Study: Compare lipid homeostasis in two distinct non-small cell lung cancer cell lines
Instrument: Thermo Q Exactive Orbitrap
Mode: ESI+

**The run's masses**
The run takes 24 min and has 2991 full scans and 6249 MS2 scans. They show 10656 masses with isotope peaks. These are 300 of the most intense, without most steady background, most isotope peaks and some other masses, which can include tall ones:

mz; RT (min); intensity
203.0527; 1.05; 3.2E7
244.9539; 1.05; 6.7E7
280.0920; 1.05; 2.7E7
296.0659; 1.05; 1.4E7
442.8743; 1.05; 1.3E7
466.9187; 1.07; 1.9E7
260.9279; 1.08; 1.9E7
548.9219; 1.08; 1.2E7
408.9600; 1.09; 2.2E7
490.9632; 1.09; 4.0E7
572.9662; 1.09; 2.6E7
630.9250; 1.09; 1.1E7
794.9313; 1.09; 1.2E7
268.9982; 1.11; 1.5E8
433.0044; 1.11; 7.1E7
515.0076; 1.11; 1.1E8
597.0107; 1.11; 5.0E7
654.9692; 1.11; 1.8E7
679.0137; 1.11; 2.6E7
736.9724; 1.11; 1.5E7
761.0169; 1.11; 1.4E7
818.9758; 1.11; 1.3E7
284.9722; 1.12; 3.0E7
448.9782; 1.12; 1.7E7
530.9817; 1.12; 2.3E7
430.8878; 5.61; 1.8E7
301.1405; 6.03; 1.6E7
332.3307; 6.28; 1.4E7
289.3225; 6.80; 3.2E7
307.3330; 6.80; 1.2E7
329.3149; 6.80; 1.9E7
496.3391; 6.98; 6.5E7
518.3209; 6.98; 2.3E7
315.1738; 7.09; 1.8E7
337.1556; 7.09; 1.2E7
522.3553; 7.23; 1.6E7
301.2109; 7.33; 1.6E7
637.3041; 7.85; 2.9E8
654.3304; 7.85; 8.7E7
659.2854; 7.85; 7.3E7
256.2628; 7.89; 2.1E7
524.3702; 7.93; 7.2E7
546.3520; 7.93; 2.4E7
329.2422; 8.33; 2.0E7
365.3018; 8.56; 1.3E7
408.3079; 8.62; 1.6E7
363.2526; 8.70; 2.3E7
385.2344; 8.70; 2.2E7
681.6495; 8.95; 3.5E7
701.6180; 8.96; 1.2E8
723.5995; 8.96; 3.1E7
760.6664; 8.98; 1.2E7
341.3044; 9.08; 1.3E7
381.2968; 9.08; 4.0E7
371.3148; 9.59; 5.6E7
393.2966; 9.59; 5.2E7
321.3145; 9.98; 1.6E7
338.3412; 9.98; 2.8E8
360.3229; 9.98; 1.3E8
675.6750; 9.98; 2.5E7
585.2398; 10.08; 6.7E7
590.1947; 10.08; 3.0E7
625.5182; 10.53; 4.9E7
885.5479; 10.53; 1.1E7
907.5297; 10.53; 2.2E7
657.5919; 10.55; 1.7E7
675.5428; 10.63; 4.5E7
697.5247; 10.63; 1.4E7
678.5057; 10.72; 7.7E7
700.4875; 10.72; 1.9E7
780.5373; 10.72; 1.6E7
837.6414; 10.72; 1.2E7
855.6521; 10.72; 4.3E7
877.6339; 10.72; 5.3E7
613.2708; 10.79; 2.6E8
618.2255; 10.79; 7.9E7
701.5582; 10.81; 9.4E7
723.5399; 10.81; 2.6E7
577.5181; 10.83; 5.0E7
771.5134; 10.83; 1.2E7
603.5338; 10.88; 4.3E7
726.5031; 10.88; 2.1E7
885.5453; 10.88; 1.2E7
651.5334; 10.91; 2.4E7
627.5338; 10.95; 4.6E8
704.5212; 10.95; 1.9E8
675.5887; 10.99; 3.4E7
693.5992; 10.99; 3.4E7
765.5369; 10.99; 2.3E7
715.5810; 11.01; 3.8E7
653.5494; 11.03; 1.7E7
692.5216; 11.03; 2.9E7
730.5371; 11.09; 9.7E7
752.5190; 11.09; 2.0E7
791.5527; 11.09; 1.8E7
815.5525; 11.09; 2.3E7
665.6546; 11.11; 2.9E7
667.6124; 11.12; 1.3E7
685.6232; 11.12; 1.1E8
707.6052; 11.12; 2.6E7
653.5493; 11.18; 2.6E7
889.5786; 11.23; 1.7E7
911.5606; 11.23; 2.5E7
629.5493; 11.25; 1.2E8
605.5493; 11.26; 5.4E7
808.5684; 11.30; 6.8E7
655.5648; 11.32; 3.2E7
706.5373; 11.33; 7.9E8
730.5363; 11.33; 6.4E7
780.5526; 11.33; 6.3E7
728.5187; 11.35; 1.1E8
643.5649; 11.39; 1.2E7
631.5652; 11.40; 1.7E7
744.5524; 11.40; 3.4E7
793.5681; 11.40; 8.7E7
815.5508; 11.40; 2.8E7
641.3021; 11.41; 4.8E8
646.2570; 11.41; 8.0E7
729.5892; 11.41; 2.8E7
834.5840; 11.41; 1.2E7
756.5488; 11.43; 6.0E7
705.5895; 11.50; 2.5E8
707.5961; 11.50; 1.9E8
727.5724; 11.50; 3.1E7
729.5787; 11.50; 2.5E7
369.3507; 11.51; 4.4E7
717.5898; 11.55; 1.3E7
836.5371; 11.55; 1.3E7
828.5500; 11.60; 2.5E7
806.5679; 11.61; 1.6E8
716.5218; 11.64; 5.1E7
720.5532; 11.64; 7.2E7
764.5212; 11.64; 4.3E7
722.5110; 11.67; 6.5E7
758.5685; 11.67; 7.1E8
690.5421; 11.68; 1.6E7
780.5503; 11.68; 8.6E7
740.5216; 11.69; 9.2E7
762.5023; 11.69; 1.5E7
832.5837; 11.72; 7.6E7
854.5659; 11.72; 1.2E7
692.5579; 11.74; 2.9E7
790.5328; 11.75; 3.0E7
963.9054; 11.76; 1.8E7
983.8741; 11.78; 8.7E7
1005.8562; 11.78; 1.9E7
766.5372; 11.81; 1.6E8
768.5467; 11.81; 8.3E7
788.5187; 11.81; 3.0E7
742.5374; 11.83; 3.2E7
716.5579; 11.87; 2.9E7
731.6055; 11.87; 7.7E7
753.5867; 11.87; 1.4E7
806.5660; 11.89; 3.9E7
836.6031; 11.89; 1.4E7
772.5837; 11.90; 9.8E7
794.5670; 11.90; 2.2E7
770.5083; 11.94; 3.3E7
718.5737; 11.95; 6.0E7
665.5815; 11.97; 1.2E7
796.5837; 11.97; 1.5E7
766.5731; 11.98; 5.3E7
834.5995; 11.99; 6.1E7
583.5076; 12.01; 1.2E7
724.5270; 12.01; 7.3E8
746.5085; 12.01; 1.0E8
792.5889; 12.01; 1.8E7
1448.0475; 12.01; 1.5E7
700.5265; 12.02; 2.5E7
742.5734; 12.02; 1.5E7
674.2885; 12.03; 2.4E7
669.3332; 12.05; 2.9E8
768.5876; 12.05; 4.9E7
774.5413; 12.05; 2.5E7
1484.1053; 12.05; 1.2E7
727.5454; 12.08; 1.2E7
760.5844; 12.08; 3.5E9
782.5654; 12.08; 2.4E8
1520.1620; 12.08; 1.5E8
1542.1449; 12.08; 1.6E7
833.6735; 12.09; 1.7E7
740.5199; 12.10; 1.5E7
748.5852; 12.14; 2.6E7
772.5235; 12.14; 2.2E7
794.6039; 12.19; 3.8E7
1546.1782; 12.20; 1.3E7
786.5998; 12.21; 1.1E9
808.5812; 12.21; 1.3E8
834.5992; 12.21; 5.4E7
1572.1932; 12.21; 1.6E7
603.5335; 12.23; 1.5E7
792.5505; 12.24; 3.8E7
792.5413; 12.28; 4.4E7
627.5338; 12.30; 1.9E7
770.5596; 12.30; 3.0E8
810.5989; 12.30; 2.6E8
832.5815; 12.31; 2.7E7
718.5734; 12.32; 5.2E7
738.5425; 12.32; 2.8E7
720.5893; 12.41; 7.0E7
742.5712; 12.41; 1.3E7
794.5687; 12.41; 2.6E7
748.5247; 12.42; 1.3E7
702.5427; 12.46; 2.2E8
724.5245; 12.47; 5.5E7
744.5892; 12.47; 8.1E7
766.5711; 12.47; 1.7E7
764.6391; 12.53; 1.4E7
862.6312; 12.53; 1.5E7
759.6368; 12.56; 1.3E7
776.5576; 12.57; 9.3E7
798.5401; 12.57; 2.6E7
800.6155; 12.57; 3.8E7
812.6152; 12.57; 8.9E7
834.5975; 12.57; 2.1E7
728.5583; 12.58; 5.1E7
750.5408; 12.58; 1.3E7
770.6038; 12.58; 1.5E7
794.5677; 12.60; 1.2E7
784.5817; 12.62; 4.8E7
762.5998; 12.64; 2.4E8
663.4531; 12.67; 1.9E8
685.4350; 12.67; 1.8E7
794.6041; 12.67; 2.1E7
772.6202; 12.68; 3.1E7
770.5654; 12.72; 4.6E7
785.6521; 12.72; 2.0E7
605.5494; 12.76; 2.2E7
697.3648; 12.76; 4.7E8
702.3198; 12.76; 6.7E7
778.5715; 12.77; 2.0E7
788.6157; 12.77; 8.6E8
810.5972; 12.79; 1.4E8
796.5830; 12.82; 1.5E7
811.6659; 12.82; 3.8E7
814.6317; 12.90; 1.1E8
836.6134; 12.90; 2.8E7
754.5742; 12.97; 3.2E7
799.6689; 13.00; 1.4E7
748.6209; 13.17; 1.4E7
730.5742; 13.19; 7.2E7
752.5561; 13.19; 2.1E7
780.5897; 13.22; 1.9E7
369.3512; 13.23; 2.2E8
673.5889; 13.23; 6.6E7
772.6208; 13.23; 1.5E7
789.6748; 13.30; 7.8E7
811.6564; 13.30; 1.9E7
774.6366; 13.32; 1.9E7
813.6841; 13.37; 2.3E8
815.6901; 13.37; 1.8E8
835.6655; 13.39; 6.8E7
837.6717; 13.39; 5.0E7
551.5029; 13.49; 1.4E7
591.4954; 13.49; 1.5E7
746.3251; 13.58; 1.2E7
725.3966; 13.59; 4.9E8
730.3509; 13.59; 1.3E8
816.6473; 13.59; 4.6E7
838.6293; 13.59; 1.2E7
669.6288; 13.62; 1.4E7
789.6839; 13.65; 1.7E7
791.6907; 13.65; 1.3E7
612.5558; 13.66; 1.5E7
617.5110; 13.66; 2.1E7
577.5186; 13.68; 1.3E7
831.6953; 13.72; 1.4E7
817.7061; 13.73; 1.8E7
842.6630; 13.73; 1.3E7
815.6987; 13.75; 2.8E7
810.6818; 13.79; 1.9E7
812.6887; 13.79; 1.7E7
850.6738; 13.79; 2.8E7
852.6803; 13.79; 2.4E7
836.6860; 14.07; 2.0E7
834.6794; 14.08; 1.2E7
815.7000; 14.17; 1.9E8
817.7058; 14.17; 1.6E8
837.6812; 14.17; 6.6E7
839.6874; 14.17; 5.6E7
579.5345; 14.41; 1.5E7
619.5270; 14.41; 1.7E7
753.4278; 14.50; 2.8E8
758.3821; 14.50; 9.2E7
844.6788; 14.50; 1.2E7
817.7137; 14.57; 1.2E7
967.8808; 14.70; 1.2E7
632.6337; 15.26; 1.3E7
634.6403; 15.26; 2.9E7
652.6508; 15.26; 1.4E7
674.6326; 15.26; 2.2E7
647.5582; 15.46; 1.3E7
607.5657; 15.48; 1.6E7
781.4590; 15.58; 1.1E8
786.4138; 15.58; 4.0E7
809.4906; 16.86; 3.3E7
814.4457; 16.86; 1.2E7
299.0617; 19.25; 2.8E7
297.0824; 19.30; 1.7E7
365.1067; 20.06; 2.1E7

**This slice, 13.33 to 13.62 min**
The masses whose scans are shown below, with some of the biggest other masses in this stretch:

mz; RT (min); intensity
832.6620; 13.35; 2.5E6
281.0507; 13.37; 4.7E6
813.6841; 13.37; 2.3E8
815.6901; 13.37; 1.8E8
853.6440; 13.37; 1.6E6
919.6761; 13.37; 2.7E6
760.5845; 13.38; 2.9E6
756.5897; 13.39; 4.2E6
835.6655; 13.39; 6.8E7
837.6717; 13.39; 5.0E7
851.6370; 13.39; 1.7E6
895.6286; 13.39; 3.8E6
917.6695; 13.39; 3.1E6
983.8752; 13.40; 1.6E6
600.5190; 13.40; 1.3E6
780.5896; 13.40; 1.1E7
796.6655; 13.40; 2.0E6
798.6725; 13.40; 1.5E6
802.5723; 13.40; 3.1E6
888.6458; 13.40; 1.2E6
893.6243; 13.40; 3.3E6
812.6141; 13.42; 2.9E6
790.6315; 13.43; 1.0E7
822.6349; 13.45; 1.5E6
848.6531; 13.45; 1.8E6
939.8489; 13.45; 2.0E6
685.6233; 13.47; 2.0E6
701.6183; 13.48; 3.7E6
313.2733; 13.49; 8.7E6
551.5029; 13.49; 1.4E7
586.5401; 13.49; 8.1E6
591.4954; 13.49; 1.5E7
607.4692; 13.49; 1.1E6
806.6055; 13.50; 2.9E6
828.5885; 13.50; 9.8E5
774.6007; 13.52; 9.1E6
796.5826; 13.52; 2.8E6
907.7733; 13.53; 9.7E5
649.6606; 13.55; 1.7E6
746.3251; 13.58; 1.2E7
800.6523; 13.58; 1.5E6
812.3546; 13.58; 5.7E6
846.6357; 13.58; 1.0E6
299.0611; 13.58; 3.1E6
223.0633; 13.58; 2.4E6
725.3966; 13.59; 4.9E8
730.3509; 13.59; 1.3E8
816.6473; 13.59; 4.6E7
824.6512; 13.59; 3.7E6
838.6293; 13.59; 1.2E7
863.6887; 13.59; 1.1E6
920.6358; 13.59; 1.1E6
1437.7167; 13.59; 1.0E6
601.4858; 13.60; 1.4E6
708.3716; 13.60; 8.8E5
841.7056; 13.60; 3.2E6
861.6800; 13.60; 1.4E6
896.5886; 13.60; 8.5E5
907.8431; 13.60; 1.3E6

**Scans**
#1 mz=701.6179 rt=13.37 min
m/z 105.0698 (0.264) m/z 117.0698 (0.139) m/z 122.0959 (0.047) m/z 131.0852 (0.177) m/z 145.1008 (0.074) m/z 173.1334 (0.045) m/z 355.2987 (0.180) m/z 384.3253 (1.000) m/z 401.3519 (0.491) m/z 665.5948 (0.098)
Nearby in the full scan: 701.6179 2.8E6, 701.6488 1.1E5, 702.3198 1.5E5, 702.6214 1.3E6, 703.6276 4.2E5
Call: Ion formula probably C44H81N2O4+. Estimated probability 0.67. Class: Fatty Acyls.
Peak assignments:
- 105.0698 C8H9+
- 117.0698 C9H9+
- 122.0959 C8H12N+
- 131.0852 C10H11+
- 145.1008 C11H13+
- 355.2987 C25H39O+
- 384.3253 C26H42NO+
- 401.3519 C26H45N2O+
- 665.5948 C44H77N2O2+
Possible structures for C44H80N2O4 [M+H]+ (probability):
- 47% CCCCCCC(O)CCCCCCCCCCC(=O)NCc1cccc(CNC(=O)CCCCCCCCCCC(O)CCCCCC)c1
- 53% something else

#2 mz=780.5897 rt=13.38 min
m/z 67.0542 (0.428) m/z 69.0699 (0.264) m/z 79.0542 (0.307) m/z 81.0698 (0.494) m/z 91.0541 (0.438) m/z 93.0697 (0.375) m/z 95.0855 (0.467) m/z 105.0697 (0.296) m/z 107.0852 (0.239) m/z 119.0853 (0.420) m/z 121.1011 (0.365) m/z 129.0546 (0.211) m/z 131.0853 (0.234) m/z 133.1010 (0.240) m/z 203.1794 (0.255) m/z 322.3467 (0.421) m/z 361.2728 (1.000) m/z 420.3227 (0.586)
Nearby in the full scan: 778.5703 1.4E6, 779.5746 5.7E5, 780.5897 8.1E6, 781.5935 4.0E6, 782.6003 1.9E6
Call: Ion formula C45H83NO7P+; adduct and structure open. Estimated probability 1.00.
Peak assignments:
- 67.0542 C5H7+
- 69.0699 C5H9+
- 79.0542 C6H7+
- 81.0698 C6H9+
- 91.0541 C7H7+
- 93.0697 C7H9+
- 95.0855 C7H11+
- 105.0697 C8H9+
- 107.0852 C8H11+
- 119.0853 C9H11+
- 121.1011 C9H13+
- 129.0546 C6H9O3+
- 131.0853 C10H11+
- 133.1010 C10H13+
- 203.1794 C15H23+
- 322.3467 C22H44N+
- 361.2728 C23H37O3+
- 420.3227 C22H47NO4P+

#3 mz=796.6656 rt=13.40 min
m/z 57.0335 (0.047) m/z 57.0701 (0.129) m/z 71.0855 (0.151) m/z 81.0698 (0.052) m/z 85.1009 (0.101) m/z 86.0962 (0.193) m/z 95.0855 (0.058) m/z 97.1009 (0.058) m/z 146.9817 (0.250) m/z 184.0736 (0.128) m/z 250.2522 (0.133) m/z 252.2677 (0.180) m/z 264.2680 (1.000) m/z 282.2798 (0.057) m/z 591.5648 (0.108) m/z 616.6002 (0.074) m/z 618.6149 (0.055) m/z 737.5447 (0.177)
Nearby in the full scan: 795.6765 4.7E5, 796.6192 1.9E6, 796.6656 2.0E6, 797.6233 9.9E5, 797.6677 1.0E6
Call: Likely the lipid HexCer 41:2;O2 (C47H89NO8, [M+H]+). Estimated probability 0.88. The spectrum may be mixed.
Peak assignments:
- 57.0335 C3H5O+
- 57.0701 C4H9+
- 71.0855 C5H11+
- 81.0698 C6H9+
- 85.1009 C6H13+
- 86.0962 C5H12N+
- 95.0855 C7H11+
- 97.1009 C7H13+
- 250.2522 C17H32N+
- 252.2677 C17H34N+
- 264.2680 C18H34N+
- 282.2798 C18H36NO+
- 616.6002 C41H78NO2+
- 618.6149 C41H80NO2+

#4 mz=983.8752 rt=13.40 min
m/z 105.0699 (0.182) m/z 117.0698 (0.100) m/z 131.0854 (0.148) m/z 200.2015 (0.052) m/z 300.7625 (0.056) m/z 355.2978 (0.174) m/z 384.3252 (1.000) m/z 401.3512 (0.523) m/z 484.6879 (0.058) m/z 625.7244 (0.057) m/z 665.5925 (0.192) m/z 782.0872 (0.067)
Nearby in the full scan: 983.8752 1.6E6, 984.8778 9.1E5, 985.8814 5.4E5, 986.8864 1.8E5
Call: Small ions: 131.0854 C10H11+, 117.0698 C9H9+, 105.0699 C8H9+. No confident formula. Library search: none.

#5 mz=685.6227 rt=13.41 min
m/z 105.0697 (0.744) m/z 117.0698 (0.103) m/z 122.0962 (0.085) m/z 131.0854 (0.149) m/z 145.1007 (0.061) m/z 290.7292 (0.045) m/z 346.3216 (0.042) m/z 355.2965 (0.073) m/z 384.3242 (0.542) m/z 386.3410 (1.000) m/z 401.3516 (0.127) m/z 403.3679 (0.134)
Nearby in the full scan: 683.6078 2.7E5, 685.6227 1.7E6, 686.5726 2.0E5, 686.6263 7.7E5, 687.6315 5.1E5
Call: Ion formula probably C44H81N2O3+. Estimated probability 0.67.
Peak assignments:
- 105.0697 C8H9+
- 117.0698 C9H9+
- 122.0962 C8H12N+
- 131.0854 C10H11+
- 145.1007 C11H13+
- 384.3242 C26H42NO+
- 386.3410 C26H44NO+
- 401.3516 C26H45N2O+
- 403.3679 C26H47N2O+
Possible structures for C44H80N2O3 [M+H]+ (probability):
- 15% CCCCCCCCCCCCCCCCCC(=O)NCc1cccc(CNC(=O)CCCCCCCCCCC(O)CCCCCC)c1
- 4% CCCCCCCCCCCCCCCCCC(=O)NCc1ccc(CNC(=O)CCCCCCCCCCC(O)CCCCCC)cc1 (in silico)
- 81% something else

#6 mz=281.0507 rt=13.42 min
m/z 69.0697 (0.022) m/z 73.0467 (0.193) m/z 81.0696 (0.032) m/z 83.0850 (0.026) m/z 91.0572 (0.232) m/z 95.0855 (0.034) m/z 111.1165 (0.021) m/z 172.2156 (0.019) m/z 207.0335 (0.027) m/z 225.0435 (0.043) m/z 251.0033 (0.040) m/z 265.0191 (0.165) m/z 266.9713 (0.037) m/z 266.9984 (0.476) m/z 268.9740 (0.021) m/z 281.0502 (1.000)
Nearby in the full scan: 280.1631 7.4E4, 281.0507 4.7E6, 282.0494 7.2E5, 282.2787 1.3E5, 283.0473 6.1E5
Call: Reads as siloxane background ion. Estimated probability 0.95.

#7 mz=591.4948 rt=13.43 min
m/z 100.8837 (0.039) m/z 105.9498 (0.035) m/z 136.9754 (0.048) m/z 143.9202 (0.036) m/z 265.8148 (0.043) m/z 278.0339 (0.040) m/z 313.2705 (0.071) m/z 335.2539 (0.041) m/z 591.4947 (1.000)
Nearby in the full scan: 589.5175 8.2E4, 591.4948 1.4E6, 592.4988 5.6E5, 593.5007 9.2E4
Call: Ion formula C35H68NaO5+; adduct and structure open. Another ion of the same compound would help confirm this.

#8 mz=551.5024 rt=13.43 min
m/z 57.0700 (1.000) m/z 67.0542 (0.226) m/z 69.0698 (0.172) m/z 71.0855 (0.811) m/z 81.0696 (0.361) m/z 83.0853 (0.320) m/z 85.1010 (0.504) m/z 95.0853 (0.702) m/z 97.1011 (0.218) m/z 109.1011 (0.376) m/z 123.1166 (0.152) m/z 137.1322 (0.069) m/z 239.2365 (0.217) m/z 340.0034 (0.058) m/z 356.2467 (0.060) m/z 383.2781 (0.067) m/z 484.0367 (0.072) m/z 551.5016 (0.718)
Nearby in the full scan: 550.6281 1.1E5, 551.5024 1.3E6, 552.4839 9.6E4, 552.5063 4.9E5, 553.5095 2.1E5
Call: Ion formula probably C35H67O4+.
Peak assignments:
- 57.0700 C4H9+
- 67.0542 C5H7+
- 69.0698 C5H9+
- 71.0855 C5H11+
- 81.0696 C6H9+
- 83.0853 C6H11+
- 85.1010 C6H13+
- 95.0853 C7H11+
- 97.1011 C7H13+
- 109.1011 C8H13+
- 123.1166 C9H15+
- 137.1322 C10H17+
- 239.2365 C16H31O+
- 551.5016 precursor

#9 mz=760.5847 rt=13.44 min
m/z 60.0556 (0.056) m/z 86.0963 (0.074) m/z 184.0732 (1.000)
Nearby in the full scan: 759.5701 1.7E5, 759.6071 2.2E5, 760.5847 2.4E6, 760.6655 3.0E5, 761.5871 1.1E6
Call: phosphatidylcholine; PC 34:1; C42H82NO8P; [M+H]+.
Peak assignments:
- 86.0963 C5H12N+
- 184.0732 C5H15NO4P+

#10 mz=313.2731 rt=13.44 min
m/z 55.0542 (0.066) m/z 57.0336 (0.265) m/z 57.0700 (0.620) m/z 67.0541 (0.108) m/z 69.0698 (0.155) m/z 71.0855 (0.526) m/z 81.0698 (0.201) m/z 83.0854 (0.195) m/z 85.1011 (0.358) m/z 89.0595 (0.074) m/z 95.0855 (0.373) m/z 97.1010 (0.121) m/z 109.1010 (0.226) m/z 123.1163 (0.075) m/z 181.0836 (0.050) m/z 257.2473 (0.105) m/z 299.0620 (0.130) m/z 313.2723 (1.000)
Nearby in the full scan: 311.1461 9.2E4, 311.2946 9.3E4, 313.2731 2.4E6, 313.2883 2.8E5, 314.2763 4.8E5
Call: Lipid MG 16:0 (C19H38O4, [M+H-H2O]+); chains and positions are not fixed. Estimated probability 0.91.
Peak assignments:
- 55.0542 C4H7+
- 57.0336 C3H5O+
- 57.0700 C4H9+
- 67.0541 C5H7+
- 69.0698 C5H9+
- 71.0855 C5H11+
- 81.0698 C6H9+
- 83.0854 C6H11+
- 85.1011 C6H13+
- 95.0855 C7H11+
- 97.1010 C7H13+
- 109.1010 C8H13+
- 123.1163 C9H15+
- 257.2473 C16H33O2+
- 313.2723 precursor

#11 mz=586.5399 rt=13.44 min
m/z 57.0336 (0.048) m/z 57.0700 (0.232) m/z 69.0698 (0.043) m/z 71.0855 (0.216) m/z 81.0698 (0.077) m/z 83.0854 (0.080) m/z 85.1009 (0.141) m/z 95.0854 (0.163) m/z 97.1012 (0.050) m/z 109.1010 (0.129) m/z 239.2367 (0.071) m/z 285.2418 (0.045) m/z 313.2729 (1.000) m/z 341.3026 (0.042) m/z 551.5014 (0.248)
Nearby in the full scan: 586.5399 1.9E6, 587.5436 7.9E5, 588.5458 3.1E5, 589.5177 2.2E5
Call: Elutes with scan 7, and the two masses fit one molecule, C35H68O5, as [M+Na]+ there and [M+NH4]+ here. The fragments point to diacylglycerol: DG 16:0_16:0, C35H68O5, [M+NH4]+. The spectrum gives chain length, not branching or attachment site.
Peak assignments:
- 57.0336 C3H5O+
- 57.0700 C4H9+
- 69.0698 C5H9+
- 71.0855 C5H11+
- 81.0698 C6H9+
- 83.0854 C6H11+
- 85.1009 C6H13+
- 95.0854 C7H11+
- 97.1012 C7H13+
- 109.1010 C8H13+
- 239.2367 C16H31O+
- 285.2418 C17H33O3+
- 313.2729 C19H37O3+
- 551.5014 C35H67O4+

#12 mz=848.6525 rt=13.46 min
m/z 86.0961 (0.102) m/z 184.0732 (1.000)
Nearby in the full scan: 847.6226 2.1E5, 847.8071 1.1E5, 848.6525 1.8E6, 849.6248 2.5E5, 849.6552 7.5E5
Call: ether phosphatidylcholine; PC O-42:6; C50H90NO7P; [M+H]+.
Peak assignments:
- 86.0961 C5H12N+
- 184.0732 C5H15NO4P+

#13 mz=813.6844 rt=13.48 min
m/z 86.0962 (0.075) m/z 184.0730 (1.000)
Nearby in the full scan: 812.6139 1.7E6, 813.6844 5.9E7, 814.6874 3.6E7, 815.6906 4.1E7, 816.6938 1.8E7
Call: SM 42:2;O2, C47H93N2O6P, [M+H]+; sphingomyelin by its class-specific fragments.
Peak assignments:
- 86.0962 C5H12N+
- 184.0730 C5H15NO4P+

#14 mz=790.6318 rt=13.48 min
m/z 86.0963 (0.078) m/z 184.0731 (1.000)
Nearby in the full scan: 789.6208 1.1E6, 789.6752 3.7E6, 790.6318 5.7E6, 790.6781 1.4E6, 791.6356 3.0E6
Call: phosphatidylcholine; PC 36:0; C44H88NO8P; [M+H]+. Only the total of carbons and double bonds is known.
Peak assignments:
- 86.0963 C5H12N+
- 184.0731 C5H15NO4P+

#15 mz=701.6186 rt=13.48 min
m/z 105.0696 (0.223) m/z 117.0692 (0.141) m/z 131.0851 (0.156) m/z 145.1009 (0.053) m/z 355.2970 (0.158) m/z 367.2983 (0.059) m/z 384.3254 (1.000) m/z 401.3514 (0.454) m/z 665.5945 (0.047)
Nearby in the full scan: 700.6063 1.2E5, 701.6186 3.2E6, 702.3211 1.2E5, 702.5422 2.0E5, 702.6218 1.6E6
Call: Ion formula probably C44H81N2O4+. Estimated probability 0.67.
Peak assignments:
- 105.0696 C8H9+
- 117.0692 C9H9+
- 131.0851 C10H11+
- 145.1009 C11H13+
- 367.2983 C26H39O+
- 384.3254 C26H42NO+
- 401.3514 C26H45N2O+
- 665.5945 C44H77N2O2+
Possible structures for C44H80N2O4 [M+H]+ (probability):
- 47% CCCCCCC(O)CCCCCCCCCCC(=O)NCc1cccc(CNC(=O)CCCCCCCCCCC(O)CCCCCC)c1
- 53% something else

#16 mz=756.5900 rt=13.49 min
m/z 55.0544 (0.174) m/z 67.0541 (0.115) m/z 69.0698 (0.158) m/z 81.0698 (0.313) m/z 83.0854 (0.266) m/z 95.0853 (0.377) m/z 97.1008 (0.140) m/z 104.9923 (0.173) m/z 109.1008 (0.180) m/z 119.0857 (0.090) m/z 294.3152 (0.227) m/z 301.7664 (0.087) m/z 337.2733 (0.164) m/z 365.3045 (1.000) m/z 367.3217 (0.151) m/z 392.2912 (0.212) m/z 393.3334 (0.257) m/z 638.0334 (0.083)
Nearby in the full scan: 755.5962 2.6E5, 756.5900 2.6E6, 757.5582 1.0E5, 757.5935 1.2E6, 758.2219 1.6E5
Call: Ion formula C43H83NO7P+; adduct and structure open. Estimated probability 1.00.
Peak assignments:
- 55.0544 C4H7+
- 67.0541 C5H7+
- 69.0698 C5H9+
- 81.0698 C6H9+
- 83.0854 C6H11+
- 95.0853 C7H11+
- 97.1008 C7H13+
- 109.1008 C8H13+
- 119.0857 C9H11+
- 294.3152 C20H40N+
- 337.2733 C21H37O3+
- 365.3045 C23H41O3+
- 367.3217 C26H41N+•
- 392.2912 C20H43NO4P+

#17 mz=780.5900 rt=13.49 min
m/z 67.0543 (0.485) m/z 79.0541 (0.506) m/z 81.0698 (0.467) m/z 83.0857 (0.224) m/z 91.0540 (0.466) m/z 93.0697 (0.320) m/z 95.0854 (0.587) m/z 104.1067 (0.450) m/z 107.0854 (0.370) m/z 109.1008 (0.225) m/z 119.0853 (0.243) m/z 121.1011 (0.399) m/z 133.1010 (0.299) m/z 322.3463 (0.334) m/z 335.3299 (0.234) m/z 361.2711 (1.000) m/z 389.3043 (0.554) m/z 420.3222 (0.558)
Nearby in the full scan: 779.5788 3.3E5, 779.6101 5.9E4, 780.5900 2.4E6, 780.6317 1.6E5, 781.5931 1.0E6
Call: Ion formula probably C45H83NO7P+. Estimated probability 0.89.
Peak assignments:
- 67.0543 C5H7+
- 79.0541 C6H7+
- 81.0698 C6H9+
- 83.0857 C6H11+
- 91.0540 C7H7+
- 93.0697 C7H9+
- 95.0854 C7H11+
- 104.1067 C5H14NO+
- 107.0854 C8H11+
- 109.1008 C8H13+
- 119.0853 C9H11+
- 121.1011 C9H13+
- 133.1010 C10H13+
- 322.3463 C22H44N+
- 335.3299 C23H43O+
- 389.3043 C25H41O3+
- 420.3222 C22H47NO4P+

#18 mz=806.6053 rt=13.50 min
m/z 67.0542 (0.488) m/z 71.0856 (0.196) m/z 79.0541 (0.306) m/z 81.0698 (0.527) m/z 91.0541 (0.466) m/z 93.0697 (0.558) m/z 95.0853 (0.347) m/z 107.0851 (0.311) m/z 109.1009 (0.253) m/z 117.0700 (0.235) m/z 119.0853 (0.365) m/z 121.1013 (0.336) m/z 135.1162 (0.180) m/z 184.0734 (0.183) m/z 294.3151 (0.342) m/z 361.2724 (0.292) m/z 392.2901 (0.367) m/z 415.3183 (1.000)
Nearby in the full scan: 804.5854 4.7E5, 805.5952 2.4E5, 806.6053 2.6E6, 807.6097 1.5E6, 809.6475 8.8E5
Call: Ion formula probably C47H85NO7P+. Estimated probability 0.90.
Peak assignments:
- 67.0542 C5H7+
- 71.0856 C5H11+
- 79.0541 C6H7+
- 81.0698 C6H9+
- 91.0541 C7H7+
- 93.0697 C7H9+
- 95.0853 C7H11+
- 107.0851 C8H11+
- 109.1009 C8H13+
- 117.0700 C9H9+
- 119.0853 C9H11+
- 121.1013 C9H13+
- 135.1162 C10H15+
- 184.0734 C5H15NO4P+
- 294.3151 C20H40N+
- 361.2724 C23H37O3+
- 392.2901 C24H40O4+•

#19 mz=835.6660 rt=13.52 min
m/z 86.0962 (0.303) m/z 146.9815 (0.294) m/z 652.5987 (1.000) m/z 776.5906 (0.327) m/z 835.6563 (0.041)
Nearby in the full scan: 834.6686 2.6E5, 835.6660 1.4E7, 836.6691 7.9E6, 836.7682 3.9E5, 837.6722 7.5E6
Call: Elutes with scan 13, and the two masses fit one molecule, C47H93N2O6P, as [M+H]+ there and [M+Na]+ here. Lipid SM 42:2;O2 (C47H93N2O6P, [M+Na]+); chains and positions are not fixed. Estimated probability 0.96.
Peak assignments:
- 86.0962 C5H12N+
- 146.9815 C2H5NaO4P+
- 652.5987 C42H79NNaO2+
- 776.5906 C44H84NNaO6P+
- 835.6563 precursor

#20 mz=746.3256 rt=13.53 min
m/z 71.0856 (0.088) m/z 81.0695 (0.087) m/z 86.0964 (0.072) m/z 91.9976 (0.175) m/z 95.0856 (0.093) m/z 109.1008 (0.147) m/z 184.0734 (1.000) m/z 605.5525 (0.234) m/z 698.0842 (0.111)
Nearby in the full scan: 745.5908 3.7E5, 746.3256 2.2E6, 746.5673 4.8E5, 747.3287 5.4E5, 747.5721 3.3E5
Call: Small ions: 109.1008 C8H13+, 95.0856 C7H11+, 86.0964 C5H12N+, 81.0695 C6H9+, 71.0856 C5H11+. Candidate ion formulas, none certain: C27H56NO22+, score 0.38. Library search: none.

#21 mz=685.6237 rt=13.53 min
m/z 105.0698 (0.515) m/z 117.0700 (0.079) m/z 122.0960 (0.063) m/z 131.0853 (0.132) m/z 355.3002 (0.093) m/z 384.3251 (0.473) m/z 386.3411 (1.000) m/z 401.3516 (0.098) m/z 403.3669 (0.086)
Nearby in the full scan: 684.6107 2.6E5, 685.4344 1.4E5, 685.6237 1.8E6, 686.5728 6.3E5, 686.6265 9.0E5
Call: Ion formula probably C44H81N2O3+. Estimated probability 0.67.
Peak assignments:
- 105.0698 C8H9+
- 117.0700 C9H9+
- 122.0960 C8H12N+
- 131.0853 C10H11+
- 355.3002 C25H39O+
- 384.3251 C26H42NO+
- 386.3411 C26H44NO+
- 401.3516 C26H45N2O+
- 403.3669 C26H47N2O+
Possible structures for C44H80N2O3 [M+H]+ (probability):
- 15% CCCCCCCCCCCCCCCCCC(=O)NCc1cccc(CNC(=O)CCCCCCCCCCC(O)CCCCCC)c1
- 4% CCCCCCCCCCCCCCCCCC(=O)NCc1ccc(CNC(=O)CCCCCCCCCCC(O)CCCCCC)cc1 (in silico)
- 81% something else

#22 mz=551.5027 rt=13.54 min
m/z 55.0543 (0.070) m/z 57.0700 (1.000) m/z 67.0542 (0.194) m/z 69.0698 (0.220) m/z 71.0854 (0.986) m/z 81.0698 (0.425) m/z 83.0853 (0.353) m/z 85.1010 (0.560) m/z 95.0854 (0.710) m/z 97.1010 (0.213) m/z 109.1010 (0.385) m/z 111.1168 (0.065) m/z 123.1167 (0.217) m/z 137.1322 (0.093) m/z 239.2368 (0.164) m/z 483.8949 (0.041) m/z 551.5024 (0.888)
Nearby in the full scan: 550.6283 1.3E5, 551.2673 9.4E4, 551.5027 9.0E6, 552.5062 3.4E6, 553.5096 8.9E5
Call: Comes out with scan 11, and the two masses fit one molecule, C35H68O5, as [M+NH4]+ there and [M+H-H2O]+ here. The ion is then C35H67O4+.
Peak assignments:
- 55.0543 C4H7+
- 57.0700 C4H9+
- 67.0542 C5H7+
- 69.0698 C5H9+
- 71.0854 C5H11+
- 81.0698 C6H9+
- 83.0853 C6H11+
- 85.1010 C6H13+
- 95.0854 C7H11+
- 97.1010 C7H13+
- 109.1010 C8H13+
- 111.1168 C8H15+
- 123.1167 C9H15+
- 137.1322 C10H17+
- 239.2368 C16H31O+
- 551.5024 precursor

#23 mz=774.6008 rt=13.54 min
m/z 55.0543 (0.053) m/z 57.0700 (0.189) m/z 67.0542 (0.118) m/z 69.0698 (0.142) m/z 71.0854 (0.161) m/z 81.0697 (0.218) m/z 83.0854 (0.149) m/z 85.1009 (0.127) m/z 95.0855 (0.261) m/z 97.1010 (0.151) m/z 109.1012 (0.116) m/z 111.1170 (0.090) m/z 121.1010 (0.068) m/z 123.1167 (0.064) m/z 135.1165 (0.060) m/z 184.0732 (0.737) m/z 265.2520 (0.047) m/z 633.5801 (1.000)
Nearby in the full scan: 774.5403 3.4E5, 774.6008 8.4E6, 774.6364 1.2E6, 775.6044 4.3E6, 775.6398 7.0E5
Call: Ion formula C43H85NO8P+; adduct and structure open. Estimated probability 1.00.
Peak assignments:
- 55.0543 C4H7+
- 57.0700 C4H9+
- 67.0542 C5H7+
- 69.0698 C5H9+
- 71.0854 C5H11+
- 81.0697 C6H9+
- 83.0854 C6H11+
- 85.1009 C6H13+
- 95.0855 C7H11+
- 97.1010 C7H13+
- 109.1012 C8H13+
- 111.1170 C8H15+
- 121.1010 C9H13+
- 123.1167 C9H15+
- 135.1165 C10H15+
- 184.0732 C5H15NO4P+
- 265.2520 C18H33O+
- 633.5801 C41H77O4+

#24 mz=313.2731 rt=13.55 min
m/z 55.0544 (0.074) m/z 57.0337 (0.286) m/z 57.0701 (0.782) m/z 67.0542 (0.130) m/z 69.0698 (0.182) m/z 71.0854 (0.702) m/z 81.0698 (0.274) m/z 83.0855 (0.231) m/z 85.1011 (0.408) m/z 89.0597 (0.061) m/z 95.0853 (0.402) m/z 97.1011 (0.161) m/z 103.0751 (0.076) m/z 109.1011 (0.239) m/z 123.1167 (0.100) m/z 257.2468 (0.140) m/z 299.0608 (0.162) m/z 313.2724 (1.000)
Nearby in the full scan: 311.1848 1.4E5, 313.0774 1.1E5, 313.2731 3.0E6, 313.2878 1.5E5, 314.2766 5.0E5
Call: Appears at about the same time as scan 11, whose fragments include this mass, so it may be a piece broken off in the ion source. Without that clue: Lipid MG 16:0 (C19H38O4, [M+H-H2O]+); chains and positions are not fixed. Estimated probability 0.91.
Peak assignments:
- 55.0544 C4H7+
- 57.0337 C3H5O+
- 57.0701 C4H9+
- 67.0542 C5H7+
- 69.0698 C5H9+
- 71.0854 C5H11+
- 81.0698 C6H9+
- 83.0855 C6H11+
- 85.1011 C6H13+
- 95.0853 C7H11+
- 97.1011 C7H13+
- 103.0751 C5H11O2+
- 109.1011 C8H13+
- 123.1167 C9H15+
- 257.2468 C16H33O2+
- 313.2724 precursor

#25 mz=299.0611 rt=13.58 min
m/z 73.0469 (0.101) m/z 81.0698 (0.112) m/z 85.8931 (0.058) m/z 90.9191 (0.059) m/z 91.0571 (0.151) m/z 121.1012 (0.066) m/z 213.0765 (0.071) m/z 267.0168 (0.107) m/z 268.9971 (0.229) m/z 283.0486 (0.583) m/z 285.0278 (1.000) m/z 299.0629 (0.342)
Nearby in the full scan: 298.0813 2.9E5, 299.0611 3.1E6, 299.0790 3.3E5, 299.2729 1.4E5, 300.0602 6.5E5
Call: Small ions: 81.0698 C6H9+. No confident formula. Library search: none.

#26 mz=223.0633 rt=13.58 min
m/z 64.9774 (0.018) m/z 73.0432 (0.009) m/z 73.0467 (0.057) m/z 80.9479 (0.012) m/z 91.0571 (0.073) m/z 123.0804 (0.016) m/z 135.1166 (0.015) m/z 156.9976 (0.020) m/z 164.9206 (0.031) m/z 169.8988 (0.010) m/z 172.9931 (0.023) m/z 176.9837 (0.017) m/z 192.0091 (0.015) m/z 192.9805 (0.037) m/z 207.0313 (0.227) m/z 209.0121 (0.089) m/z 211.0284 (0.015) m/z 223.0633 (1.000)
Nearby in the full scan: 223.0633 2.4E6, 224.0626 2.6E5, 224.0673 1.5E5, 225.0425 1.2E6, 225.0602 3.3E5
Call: Reads as siloxane background ion. Estimated probability 0.95.

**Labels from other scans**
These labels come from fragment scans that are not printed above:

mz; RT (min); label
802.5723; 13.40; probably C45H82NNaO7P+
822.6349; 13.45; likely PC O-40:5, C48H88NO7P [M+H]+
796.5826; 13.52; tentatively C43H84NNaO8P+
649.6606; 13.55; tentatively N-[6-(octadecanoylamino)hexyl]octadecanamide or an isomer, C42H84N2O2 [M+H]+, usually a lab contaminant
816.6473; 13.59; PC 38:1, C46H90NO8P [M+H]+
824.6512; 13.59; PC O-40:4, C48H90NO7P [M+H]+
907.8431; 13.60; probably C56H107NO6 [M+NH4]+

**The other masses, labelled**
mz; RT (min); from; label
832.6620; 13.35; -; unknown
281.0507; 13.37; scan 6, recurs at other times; probably a siloxane background ion (perhaps background, or a peak's tail)
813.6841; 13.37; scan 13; SM 42:2;O2, C47H93N2O6P [M+H]+
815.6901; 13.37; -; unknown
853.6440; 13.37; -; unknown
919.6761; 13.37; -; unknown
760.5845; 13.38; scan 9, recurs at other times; PC 34:1, C42H82NO8P [M+H]+ (perhaps background, or a peak's tail)
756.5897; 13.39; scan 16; C43H83NO7P+
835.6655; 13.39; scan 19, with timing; probably [M+Na]+ of the molecule that gives 813.6841 (SM 42:2;O2)
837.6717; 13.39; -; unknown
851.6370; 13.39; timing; probably [M+K]+ of the molecule that gives 813.6841 (SM 42:2;O2)
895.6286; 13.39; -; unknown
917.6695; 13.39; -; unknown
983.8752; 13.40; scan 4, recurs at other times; unknown (perhaps background, or a peak's tail)
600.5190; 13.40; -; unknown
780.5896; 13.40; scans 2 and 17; C45H83NO7P+
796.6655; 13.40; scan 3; likely HexCer 41:2;O2, C47H89NO8 [M+H]+ (the spectrum may be mixed)
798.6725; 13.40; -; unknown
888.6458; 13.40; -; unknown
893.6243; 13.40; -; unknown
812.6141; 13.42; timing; probably [M+Na]+ of the molecule that gives 790.6315 (PC 36:0)
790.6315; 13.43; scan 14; PC 36:0, C44H88NO8P [M+H]+
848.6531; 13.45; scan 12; PC O-42:6, C50H90NO7P [M+H]+
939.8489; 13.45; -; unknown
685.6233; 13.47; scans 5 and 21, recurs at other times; tentatively C44H81N2O3+ (perhaps background, or a peak's tail)
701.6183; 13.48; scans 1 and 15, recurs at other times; tentatively C44H81N2O4+ (perhaps background, or a peak's tail)
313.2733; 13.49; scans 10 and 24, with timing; MG 16:0, C19H38O4 [M+H-H2O]+, though it may just be an in-source fragment of the molecule that gives 586.5401 (DG 16:0_16:0)
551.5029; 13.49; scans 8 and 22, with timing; probably [M+H-H2O]+ of the molecule that gives 586.5401 (DG 16:0_16:0)
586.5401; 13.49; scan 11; DG 16:0_16:0, C35H68O5 [M+NH4]+
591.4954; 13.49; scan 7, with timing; probably [M+Na]+ of the molecule that gives 586.5401 (DG 16:0_16:0)
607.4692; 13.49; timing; probably [M+K]+ of the molecule that gives 586.5401 (DG 16:0_16:0)
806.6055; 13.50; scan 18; tentatively C47H85NO7P+
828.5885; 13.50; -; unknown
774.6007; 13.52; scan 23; C43H85NO8P+
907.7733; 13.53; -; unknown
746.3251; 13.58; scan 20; unknown
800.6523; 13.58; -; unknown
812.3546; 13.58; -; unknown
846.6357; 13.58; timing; probably [M+Na]+ of the molecule that gives 824.6512 (PC O-40:4)
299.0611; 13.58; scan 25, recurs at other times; unknown (perhaps background, or a peak's tail)
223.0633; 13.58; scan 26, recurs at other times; probably a siloxane background ion (perhaps background, or a peak's tail)
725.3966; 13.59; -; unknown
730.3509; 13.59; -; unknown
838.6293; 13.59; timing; probably [M+Na]+ of the molecule that gives 816.6473 (PC 38:1)
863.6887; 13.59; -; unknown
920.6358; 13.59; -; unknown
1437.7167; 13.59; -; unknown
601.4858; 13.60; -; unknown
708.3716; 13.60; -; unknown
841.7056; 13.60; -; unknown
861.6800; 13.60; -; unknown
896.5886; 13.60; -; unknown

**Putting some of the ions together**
- At 13.37 min, 3 masses probably come from one molecule, SM 42:2;O2 (C47H93N2O6P): 813.6841 [M+H]+, 835.6655 [M+Na]+ and 851.6370 [M+K]+.
- At 13.43 min, 2 masses probably come from one molecule, PC 36:0 (C44H88NO8P): 790.6315 [M+H]+ and 812.6141 [M+Na]+.
- At 13.49 min, 4 masses probably come from one molecule, DG 16:0_16:0 (C35H68O5): 586.5401 [M+NH4]+, 591.4954 [M+Na]+, 607.4692 [M+K]+ and 551.5029 [M+H-H2O]+.
- At 13.59 min, 2 masses probably come from one molecule, PC 38:1 (C46H90NO8P): 816.6473 [M+H]+ and 838.6293 [M+Na]+.
- At 13.59 min, 2 masses probably come from one molecule, PC O-40:4 (C48H90NO7P): 824.6512 [M+H]+ and 846.6357 [M+Na]+.